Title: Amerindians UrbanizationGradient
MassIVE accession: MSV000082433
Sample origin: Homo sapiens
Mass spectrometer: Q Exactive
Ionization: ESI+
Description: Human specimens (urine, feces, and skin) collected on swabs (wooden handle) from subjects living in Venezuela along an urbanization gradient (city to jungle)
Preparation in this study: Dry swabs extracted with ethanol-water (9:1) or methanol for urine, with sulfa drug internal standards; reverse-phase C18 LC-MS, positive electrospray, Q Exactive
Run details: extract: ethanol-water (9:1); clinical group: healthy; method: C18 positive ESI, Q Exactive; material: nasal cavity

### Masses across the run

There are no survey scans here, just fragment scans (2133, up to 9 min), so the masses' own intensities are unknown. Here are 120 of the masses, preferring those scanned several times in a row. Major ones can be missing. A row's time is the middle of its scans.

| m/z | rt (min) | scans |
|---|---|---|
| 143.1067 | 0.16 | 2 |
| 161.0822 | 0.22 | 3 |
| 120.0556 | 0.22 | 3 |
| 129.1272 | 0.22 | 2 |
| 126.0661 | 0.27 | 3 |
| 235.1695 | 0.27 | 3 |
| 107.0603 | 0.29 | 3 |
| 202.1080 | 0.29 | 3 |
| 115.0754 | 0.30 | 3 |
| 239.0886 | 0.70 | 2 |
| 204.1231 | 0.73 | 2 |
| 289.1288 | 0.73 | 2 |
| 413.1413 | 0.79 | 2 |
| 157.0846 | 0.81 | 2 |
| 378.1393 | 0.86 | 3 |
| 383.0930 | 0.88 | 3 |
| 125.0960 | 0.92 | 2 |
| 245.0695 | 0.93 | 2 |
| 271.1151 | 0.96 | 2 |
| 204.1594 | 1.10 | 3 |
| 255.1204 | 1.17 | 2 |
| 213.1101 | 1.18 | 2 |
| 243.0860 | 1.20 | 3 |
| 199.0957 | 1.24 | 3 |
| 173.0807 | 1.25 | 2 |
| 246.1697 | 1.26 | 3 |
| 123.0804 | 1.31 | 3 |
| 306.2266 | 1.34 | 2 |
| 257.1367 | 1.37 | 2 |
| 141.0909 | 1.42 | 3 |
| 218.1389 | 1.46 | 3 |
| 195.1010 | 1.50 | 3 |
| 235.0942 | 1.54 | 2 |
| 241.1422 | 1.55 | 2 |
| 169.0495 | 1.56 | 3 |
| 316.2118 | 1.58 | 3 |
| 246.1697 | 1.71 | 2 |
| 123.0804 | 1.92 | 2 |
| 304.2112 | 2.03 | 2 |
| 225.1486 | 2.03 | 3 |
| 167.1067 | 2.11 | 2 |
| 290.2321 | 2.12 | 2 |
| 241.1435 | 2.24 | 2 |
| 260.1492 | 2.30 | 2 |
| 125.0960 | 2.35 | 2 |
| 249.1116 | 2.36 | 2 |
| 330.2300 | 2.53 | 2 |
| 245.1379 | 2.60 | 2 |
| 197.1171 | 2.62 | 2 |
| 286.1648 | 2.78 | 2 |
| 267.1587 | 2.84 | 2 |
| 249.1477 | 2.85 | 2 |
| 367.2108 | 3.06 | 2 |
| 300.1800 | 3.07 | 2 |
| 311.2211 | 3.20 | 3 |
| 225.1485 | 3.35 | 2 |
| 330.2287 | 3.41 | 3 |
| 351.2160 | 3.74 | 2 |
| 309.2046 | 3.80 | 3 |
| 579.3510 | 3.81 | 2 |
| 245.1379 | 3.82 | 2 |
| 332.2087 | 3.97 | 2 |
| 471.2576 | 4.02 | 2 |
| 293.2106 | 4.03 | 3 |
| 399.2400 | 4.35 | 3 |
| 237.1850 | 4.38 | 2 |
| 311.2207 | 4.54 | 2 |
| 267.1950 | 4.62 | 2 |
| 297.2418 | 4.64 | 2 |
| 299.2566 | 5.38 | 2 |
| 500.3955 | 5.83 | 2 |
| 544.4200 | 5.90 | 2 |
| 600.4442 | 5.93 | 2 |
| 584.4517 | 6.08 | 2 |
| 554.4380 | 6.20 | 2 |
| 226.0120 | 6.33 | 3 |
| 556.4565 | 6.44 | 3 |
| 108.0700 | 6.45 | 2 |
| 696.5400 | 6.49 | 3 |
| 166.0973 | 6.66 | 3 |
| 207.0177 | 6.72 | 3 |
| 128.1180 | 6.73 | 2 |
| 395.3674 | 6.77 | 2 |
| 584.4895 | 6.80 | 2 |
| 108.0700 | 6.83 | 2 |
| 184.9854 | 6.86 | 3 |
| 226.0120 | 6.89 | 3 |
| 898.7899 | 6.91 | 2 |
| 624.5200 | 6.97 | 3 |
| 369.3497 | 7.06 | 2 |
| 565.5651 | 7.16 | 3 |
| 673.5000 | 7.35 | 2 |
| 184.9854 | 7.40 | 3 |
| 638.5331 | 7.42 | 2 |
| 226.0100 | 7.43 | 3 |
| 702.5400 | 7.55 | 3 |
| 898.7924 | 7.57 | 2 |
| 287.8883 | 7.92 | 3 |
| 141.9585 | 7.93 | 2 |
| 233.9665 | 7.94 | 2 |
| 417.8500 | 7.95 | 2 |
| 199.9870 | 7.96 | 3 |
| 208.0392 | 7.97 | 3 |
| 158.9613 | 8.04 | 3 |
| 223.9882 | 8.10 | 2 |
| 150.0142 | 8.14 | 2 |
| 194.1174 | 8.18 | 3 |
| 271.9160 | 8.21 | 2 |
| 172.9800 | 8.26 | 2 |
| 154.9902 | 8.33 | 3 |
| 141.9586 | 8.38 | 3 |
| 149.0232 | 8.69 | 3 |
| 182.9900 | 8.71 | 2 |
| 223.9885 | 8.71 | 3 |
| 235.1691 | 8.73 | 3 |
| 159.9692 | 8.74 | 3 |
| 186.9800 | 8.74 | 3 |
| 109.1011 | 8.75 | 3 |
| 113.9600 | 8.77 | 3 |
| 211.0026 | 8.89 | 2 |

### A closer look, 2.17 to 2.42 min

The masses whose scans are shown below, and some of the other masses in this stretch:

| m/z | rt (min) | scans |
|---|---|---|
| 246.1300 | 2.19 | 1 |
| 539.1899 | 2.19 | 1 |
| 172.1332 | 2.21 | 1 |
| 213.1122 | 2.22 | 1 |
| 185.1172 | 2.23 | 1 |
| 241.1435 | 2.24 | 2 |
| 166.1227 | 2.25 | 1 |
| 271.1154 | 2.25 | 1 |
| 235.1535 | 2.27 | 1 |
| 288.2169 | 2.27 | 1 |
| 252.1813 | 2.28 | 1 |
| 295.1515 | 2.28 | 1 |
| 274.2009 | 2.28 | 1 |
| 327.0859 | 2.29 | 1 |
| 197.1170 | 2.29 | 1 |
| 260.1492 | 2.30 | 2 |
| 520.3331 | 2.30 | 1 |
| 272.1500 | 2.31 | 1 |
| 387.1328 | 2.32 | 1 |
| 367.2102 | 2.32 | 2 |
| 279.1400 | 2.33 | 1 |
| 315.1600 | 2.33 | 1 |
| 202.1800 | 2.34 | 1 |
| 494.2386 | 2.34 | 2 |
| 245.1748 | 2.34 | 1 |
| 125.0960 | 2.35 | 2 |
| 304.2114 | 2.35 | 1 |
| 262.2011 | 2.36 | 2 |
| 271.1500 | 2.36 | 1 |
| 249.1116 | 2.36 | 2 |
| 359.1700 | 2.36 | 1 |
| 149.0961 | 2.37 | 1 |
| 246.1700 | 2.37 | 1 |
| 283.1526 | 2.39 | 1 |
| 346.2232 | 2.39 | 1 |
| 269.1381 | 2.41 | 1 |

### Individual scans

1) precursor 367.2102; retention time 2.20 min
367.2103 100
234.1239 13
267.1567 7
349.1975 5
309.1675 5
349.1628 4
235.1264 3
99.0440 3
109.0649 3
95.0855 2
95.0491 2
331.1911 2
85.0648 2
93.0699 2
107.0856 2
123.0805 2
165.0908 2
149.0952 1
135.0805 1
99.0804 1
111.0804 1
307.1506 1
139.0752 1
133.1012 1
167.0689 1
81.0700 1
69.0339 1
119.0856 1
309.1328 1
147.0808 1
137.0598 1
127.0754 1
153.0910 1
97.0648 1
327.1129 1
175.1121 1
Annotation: Ion formula probably C18H32NaO6+. This spectrum alone may not be enough to confirm it.
Peak assignments:
- 69.0339 C4H5O+
- 81.0700 C6H9+
- 85.0648 C5H9O+
- 93.0699 C7H9+
- 95.0491 C6H7O+
- 95.0855 C7H11+
- 97.0648 C6H9O+
- 99.0440 C5H7O2+
- 99.0804 C6H11O+
- 107.0856 C8H11+
- 109.0649 C7H9O+
- 111.0804 C7H11O+
- 119.0856 C9H11+
- 127.0754 C7H11O2+
- 137.0598 C8H9O2+
- 139.0752 C8H11O2+
- 147.0808 C10H11O+
- 149.0952 C10H13O+
- 153.0910 C9H13O2+
- 165.0908 C10H13O2+
- 167.0689 C7H12NaO3+
- 175.1121 C12H15O+
- 267.1567 C13H24NaO4+ (loss of C5H8O2)
- 307.1506 C15H24NaO5+ (loss of C3H8O)
- 309.1328 C14H22NaO6+ (loss of C4H10)
- 309.1675 C15H26NaO5+ (loss of C3H6O)
- 349.1975 C18H30NaO5+ (loss of H2O)
- 367.2103 C18H32NaO6+ (precursor)

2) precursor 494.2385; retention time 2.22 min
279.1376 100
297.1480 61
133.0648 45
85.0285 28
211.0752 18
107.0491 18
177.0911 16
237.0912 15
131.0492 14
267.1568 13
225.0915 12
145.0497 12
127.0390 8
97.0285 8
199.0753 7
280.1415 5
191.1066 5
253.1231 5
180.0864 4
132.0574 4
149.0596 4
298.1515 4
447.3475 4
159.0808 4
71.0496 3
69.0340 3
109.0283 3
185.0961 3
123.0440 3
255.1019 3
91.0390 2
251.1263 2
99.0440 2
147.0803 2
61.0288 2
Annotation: C25H36NO9+; most likely C25H32O9 as [M+NH4]+. No structure assigned. Likely class: Lignan glycosides.
Peak assignments:
- 85.0285 C4H5O2+
- 97.0285 C5H5O2+
- 107.0491 C7H7O+
- 127.0390 C6H7O3+
- 131.0492 C9H7O+
- 133.0648 C9H9O+
- 145.0497 C6H9O4+
- 149.0596 C9H9O2+
- 177.0911 C11H13O2+
- 180.0864 C6H14NO5+
- 191.1066 C12H15O2+
- 199.0753 C13H11O2+
- 211.0752 C14H11O2+
- 225.0915 C15H13O2+
- 237.0912 C16H13O2+
- 253.1231 C17H17O2+
- 297.1480 C19H21O3+ (loss of C6H15NO6)
Candidates for C25H32O9 [M+NH4]+, with the chance of each:
- OCC1OC(Oc2ccc3cc2Oc2ccc(cc2)CCC(O)CC(O)CC3)C(O)C(O)C1O (in silico) (10%)
- not listed (90%)

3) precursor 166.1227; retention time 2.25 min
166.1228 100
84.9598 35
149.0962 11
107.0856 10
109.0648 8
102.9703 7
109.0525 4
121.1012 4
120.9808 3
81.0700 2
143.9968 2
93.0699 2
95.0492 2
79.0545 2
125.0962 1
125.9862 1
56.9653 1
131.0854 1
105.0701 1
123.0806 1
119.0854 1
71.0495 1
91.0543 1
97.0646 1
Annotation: Composition C10H16NO+; not identified further.

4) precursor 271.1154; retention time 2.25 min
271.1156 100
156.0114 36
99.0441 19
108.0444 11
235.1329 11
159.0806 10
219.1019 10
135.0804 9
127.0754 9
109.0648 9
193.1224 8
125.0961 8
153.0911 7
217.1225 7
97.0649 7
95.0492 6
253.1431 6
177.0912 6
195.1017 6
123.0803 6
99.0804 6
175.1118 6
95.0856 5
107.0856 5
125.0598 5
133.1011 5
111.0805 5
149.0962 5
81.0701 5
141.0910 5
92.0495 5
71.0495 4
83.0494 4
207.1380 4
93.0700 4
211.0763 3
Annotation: Ion formula probably C11H20NaO6+. This ion alone may not settle the call.
Peak assignments:
- 71.0495 C4H7O+
- 81.0701 C6H9+ (loss of C5H11NaO6)
- 83.0494 C5H7O+ (loss of C6H13NaO5)
- 93.0700 C7H9+
- 95.0492 C6H7O+
- 95.0856 C7H11+ (loss of C4H9NaO6)
- 97.0649 C6H9O+ (loss of C5H11NaO5)
- 99.0441 C5H7O2+ (loss of C6H13NaO4)
- 99.0804 C6H11O+ (loss of C5H9NaO5)
- 107.0856 C8H11+
- 109.0648 C7H9O+
- 111.0805 C7H11O+ (loss of C4H9NaO5)
- 125.0598 C7H9O2+
- 127.0754 C7H11O2+ (loss of C4H9NaO4)
- 141.0910 C8H13O2+ (loss of C3H7NaO4)
- 149.0962 C10H13O+
- 153.0911 C9H13O2+
- 177.0912 C11H13O2+
- 195.1017 C11H15O3+
- 271.1156 C11H20NaO6+ (precursor)

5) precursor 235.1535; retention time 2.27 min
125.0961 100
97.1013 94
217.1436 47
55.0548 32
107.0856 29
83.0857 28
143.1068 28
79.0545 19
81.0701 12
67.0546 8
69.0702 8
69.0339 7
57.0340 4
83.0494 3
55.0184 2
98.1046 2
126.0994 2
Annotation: A weak lead: MG 8:0;O, C11H22O5, [M+H]+.
Peak assignments:
- 55.0548 C4H7+ (loss of C7H16O5)
- 67.0546 C5H7+
- 69.0339 C4H5O+
- 69.0702 C5H9+ (loss of C6H14O5)
- 79.0545 C6H7+
- 81.0701 C6H9+
- 83.0857 C6H11+ (loss of C5H12O5)
- 97.1013 C7H13+ (loss of C4H10O5)
- 107.0856 C8H11+
- 143.1068 C8H15O2+ (loss of C3H8O3)
- 217.1436 C11H21O4+ (loss of H2O)

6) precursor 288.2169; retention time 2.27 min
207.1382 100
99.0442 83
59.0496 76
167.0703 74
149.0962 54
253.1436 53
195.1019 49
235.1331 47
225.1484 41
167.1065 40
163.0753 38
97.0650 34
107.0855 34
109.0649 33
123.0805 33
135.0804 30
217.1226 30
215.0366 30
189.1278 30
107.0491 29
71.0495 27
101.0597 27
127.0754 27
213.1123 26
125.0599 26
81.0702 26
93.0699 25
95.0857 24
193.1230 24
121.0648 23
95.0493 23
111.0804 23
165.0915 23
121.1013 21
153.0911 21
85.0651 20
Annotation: C15H30NO4+; most likely C15H26O4 as [M+NH4]+. No structure assigned. This scan alone may not settle the call.
Peak assignments:
- 59.0496 C3H7O+
- 71.0495 C4H7O+
- 81.0702 C6H9+
- 85.0651 C5H9O+
- 93.0699 C7H9+
- 95.0493 C6H7O+
- 95.0857 C7H11+ (loss of C8H19NO4)
- 97.0650 C6H9O+ (loss of C9H21NO3)
- 99.0442 C5H7O2+ (loss of C10H23NO2)
- 101.0597 C5H9O2+ (loss of C10H21NO2)
- 107.0491 C7H7O+
- 107.0855 C8H11+
- 109.0649 C7H9O+
- 111.0804 C7H11O+ (loss of C8H19NO3)
- 121.0648 C8H9O+
- 125.0599 C7H9O2+
- 127.0754 C7H11O2+ (loss of C8H19NO2)
- 149.0962 C10H13O+
- 153.0911 C9H13O2+
- 189.1278 C13H17O+
- 193.1230 C12H17O2+
- 207.1382 C13H19O2+
- 225.1484 C13H21O3+

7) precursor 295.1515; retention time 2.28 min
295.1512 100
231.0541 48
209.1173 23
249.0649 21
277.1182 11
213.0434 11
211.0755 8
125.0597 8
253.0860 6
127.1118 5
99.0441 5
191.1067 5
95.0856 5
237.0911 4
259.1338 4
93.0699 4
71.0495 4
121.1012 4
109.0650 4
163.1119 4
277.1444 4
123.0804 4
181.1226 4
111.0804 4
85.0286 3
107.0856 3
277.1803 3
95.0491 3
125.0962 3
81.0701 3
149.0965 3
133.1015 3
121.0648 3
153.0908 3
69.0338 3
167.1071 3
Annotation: Ion formula probably C14H24NaO5+. This scan alone may not settle the call.

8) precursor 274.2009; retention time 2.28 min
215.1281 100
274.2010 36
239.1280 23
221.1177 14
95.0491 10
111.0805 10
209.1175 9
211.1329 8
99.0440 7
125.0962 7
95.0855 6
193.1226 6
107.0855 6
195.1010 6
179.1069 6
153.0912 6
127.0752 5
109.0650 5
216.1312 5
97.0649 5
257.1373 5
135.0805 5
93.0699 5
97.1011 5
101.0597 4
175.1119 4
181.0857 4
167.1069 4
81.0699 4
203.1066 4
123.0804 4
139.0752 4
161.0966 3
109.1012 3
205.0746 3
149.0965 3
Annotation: C14H28NO4+; most likely C14H28NO4 as [M]+. No structure assigned.
Peak assignments:
- 93.0699 C7H9+
- 95.0491 C6H7O+
- 95.0855 C7H11+ (loss of C7H17NO4)
- 97.0649 C6H9O+ (loss of C8H19NO3)
- 97.1011 C7H13+ (loss of C7H15NO4)
- 99.0440 C5H7O2+ (loss of C9H21NO2)
- 101.0597 C5H9O2+ (loss of C9H19NO2)
- 107.0855 C8H11+
- 109.0650 C7H9O+
- 111.0805 C7H11O+ (loss of C7H17NO3)
- 127.0752 C7H11O2+ (loss of C7H17NO2)
- 175.1119 C12H15O+
- 179.1069 C11H15O2+
- 193.1226 C12H17O2+
- 211.1329 C12H19O3+
- 215.1281 C11H19O4+ (loss of C3H9N)
- 274.2010 C14H28NO4+ (precursor)
Candidates for C14H28NO4 [M]+, with the chance of each:
- 2-(8-carboxyoctanoyloxy)ethyl-trimethylazanium, C[N+](C)(C)CCOC(=O)CCCCCCCC(=O)O (in silico) (11%)
- not listed (89%)

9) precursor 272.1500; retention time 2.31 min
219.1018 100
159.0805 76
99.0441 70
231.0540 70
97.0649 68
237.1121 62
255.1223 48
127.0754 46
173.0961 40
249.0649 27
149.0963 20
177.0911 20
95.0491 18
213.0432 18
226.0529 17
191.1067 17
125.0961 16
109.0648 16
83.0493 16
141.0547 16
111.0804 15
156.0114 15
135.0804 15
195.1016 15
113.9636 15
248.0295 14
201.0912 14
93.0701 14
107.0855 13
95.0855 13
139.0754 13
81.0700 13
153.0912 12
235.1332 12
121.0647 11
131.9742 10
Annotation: C13H22NO5+; most likely C13H18O5 as [M+NH4]+. No structure assigned.
Peak assignments:
- 81.0700 C6H9+ (loss of C7H13NO5)
- 83.0493 C5H7O+ (loss of C8H15NO4)
- 93.0701 C7H9+ (loss of C6H13NO5)
- 95.0491 C6H7O+ (loss of C7H15NO4)
- 95.0855 C7H11+ (loss of C6H11NO5)
- 97.0649 C6H9O+ (loss of C7H13NO4)
- 99.0441 C5H7O2+ (loss of C8H15NO3)
- 107.0855 C8H11+ (loss of C5H11NO5)
- 109.0648 C7H9O+ (loss of C6H13NO4)
- 111.0804 C7H11O+ (loss of C6H11NO4)
- 121.0647 C8H9O+ (loss of C5H13NO4)
- 127.0754 C7H11O2+ (loss of C6H11NO3)
- 139.0754 C8H11O2+ (loss of C5H11NO3)
- 141.0547 C7H9O3+ (loss of C6H13NO2)
- 149.0963 C10H13O+ (loss of C3H9NO4)
- 153.0912 C9H13O2+ (loss of C4H9NO3)
- 159.0805 C11H11O+
- 173.0961 C12H13O+
- 177.0911 C11H13O2+
- 191.1067 C12H15O2+
- 195.1016 C11H15O3+ (loss of C2H7NO2)
- 201.0912 C13H13O2+
- 219.1018 C13H15O3+ (loss of 2 H2O + NH3)
- 237.1121 C13H17O4+ (loss of H2O + NH3)
- 255.1223 C13H19O5+ (loss of NH3)

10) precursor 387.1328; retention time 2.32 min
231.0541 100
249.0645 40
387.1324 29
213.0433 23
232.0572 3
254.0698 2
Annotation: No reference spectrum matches. Candidate ion formulas, none certain: C23H19N2O4+ 0.16; C15H23N4O6S+ 0.12.

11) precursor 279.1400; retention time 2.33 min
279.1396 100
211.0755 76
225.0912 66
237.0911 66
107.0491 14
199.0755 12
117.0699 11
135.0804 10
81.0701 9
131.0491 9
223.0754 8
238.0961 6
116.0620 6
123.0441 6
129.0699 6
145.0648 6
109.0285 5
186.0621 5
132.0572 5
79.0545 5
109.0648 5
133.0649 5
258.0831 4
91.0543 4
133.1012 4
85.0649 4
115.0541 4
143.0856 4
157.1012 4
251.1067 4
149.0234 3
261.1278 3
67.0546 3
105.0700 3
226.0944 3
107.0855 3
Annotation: C19H19O2+; most likely C19H18O2 as [M+H]+. No structure assigned.
Peak assignments:
- 67.0546 C5H7+
- 79.0545 C6H7+
- 81.0701 C6H9+ (loss of C13H10O2)
- 85.0649 C5H9O+ (loss of C14H10O)
- 91.0543 C7H7+ (loss of C12H12O2)
- 105.0700 C8H9+ (loss of C11H10O2)
- 107.0491 C7H7O+ (loss of C12H12O)
- 107.0855 C8H11+ (loss of C11H8O2)
- 109.0285 C6H5O2+ (loss of C13H14)
- 109.0648 C7H9O+ (loss of C12H10O)
- 115.0541 C9H7+ (loss of C10H12O2)
- 117.0699 C9H9+ (loss of C10H10O2)
- 123.0441 C7H7O2+ (loss of C12H12)
- 129.0699 C10H9+ (loss of C9H10O2)
- 131.0491 C9H7O+ (loss of C10H12O)
- 133.0649 C9H9O+ (loss of C10H10O)
- 143.0856 C11H11+ (loss of C8H8O2)
- 145.0648 C10H9O+ (loss of C9H10O)
- 157.1012 C12H13+ (loss of C7H6O2)
- 199.0755 C13H11O2+ (loss of C6H8)
- 211.0755 C14H11O2+ (loss of C5H8)
- 223.0754 C15H11O2+ (loss of C4H8)
- 225.0912 C15H13O2+ (loss of C4H6)
- 237.0911 C16H13O2+ (loss of C3H6)
- 251.1067 C17H15O2+ (loss of C2H4)
- 261.1278 C19H17O+ (loss of H2O)
- 279.1396 C19H19O2+ (precursor)

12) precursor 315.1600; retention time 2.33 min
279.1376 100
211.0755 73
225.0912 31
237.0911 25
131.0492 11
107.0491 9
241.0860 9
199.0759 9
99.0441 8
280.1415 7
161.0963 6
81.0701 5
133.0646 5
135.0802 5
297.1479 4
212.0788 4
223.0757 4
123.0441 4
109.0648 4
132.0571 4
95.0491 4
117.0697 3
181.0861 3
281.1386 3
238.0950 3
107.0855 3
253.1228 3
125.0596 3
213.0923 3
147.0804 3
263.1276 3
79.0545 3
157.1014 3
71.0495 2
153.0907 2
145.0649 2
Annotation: C19H23O4+; most likely C19H22O4 as [M+H]+. No structure assigned.
Peak assignments:
- 81.0701 C6H9+
- 99.0441 C5H7O2+
- 107.0491 C7H7O+
- 109.0648 C7H9O+
- 123.0441 C7H7O2+ (loss of C12H16O2)
- 131.0492 C9H7O+ (loss of C10H16O3)
- 133.0646 C9H9O+ (loss of C10H14O3)
- 161.0963 C11H13O+ (loss of C8H10O3)
- 199.0759 C13H11O2+ (loss of C6H12O2)
- 211.0755 C14H11O2+ (loss of C5H12O2)
- 225.0912 C15H13O2+ (loss of C4H10O2)
- 237.0911 C16H13O2+
- 241.0860 C15H13O3+ (loss of C4H10O)
- 279.1376 C19H19O2+ (loss of 2 H2O)
- 297.1479 C19H21O3+ (loss of H2O)
Candidates for C19H22O4 [M+H]+, with the chance of each:
- Oc1ccc2cc1Oc1ccc(cc1)CCC(O)CC(O)CC2 (18%)
- Oc1ccc2cc1Oc1ccc(cc1)CCCCC(O)C(O)C2 (in silico) (5%)
- not listed (77%)

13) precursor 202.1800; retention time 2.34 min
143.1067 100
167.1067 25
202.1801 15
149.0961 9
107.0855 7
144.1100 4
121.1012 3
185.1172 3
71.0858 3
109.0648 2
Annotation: Likely Hexanoylcholine, CCCCCC(=O)OCC[N+](C)(C)C (C11H24NO2, [M]+). Likely class: Organonitrogen compounds.
Peak assignments:
- 107.0855 C8H11+
- 143.1067 C8H15O2+ (*CCOC(=O)CCCCC)
- 202.1801 C11H24NO2+ (precursor)
Candidates for C11H24NO2 [M]+, with the chance of each:
- Hexanoylcholine, CCCCCC(=O)OCC[N+](C)(C)C (72%)
- not listed (28%)

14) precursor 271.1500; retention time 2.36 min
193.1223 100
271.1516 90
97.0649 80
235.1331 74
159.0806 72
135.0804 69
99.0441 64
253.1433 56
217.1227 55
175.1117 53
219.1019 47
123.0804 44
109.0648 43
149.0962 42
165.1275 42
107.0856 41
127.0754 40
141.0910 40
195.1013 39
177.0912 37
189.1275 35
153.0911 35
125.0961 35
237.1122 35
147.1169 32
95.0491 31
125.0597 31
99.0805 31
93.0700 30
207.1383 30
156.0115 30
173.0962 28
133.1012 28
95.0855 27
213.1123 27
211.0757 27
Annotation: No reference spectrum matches. Formula: undetermined. Fragments with one fitting formula: 147.1169 C11H15+, 107.0856 C8H11+, 95.0855 C7H11+, 93.0700 C7H9+.

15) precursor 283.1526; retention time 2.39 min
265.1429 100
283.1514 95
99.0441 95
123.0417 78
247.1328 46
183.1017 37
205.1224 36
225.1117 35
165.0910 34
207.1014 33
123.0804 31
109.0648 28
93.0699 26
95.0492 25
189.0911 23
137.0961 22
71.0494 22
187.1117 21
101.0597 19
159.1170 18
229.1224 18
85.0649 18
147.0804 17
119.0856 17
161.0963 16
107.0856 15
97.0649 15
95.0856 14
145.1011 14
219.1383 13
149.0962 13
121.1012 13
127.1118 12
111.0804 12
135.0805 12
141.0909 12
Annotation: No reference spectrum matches. Formula: undetermined. Mass differences fit H2O to 265.1429, 2 H2O to 247.1328, 3 H2O to 229.1224, C6H10O4 to 137.0961. Fragments with one fitting formula: 159.1170 C12H15+, 145.1011 C11H13+, 119.0856 C9H11+, 107.0856 C8H11+, 95.0856 C7H11+, 93.0699 C7H9+, 71.0494 C4H7O+.

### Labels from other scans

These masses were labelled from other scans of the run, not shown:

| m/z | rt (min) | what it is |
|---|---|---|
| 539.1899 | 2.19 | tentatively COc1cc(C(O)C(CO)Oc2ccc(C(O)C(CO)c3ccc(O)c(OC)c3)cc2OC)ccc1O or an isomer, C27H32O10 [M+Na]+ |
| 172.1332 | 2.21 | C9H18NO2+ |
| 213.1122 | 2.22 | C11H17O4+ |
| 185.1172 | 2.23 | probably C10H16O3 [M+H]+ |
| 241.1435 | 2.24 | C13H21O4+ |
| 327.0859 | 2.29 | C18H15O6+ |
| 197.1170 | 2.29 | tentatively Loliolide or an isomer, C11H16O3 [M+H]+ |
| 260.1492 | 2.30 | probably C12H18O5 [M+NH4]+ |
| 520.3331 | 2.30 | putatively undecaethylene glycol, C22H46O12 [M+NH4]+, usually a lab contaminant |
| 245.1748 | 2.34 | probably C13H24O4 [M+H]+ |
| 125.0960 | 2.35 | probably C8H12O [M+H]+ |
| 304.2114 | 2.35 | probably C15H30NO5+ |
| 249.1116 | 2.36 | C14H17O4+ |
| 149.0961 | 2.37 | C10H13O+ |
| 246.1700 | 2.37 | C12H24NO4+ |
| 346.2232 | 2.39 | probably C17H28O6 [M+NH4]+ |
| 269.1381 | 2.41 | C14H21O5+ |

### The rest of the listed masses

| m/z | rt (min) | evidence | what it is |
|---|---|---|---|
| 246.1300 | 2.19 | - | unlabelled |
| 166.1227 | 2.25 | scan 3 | probably C10H16NO+ |
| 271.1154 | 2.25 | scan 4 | tentatively C11H20NaO6+ |
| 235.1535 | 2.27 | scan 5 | tentatively MG 8:0;O, C11H22O5 [M+H]+ |
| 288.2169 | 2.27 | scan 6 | probably C15H26O4 [M+NH4]+ |
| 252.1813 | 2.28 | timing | probably [M+NH4]+ of the molecule that gives 235.1535 (tentatively MG 8:0;O) |
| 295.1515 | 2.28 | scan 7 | tentatively C14H24NaO5+ |
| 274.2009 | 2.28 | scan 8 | probably C14H28NO4 [M]+ |
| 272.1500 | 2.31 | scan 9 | probably C13H18O5 [M+NH4]+ |
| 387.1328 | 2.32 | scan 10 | unlabelled |
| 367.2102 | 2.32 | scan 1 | tentatively C18H32NaO6+ |
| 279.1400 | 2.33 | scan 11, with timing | probably [M+H-2H2O]+ of the molecule that gives 315.1600 (C19H22O4) |
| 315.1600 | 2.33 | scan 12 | probably C19H22O4 [M+H]+ |
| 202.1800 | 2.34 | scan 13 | likely Hexanoylcholine, C11H24NO2 [M]+ |
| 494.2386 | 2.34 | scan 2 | probably C25H32O9 [M+NH4]+ |
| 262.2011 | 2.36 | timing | probably [M+NH4]+ of the molecule that gives 245.1748 (C13H24O4) |
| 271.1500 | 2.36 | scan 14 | unlabelled |
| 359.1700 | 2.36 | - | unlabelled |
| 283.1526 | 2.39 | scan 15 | unlabelled |

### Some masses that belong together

- At 2.27 min, 2 masses probably come from one molecule, tentatively MG 8:0;O (C11H22O5): 235.1535 [M+H]+ and 252.1813 [M+NH4]+.
- At 2.33 min, 2 masses probably come from one molecule, C19H22O4: 315.1600 [M+H]+ and 279.1400 [M+H-2H2O]+.
- At 2.34 min, 2 masses probably come from one molecule, C13H24O4: 245.1748 [M+H]+ and 262.2011 [M+NH4]+.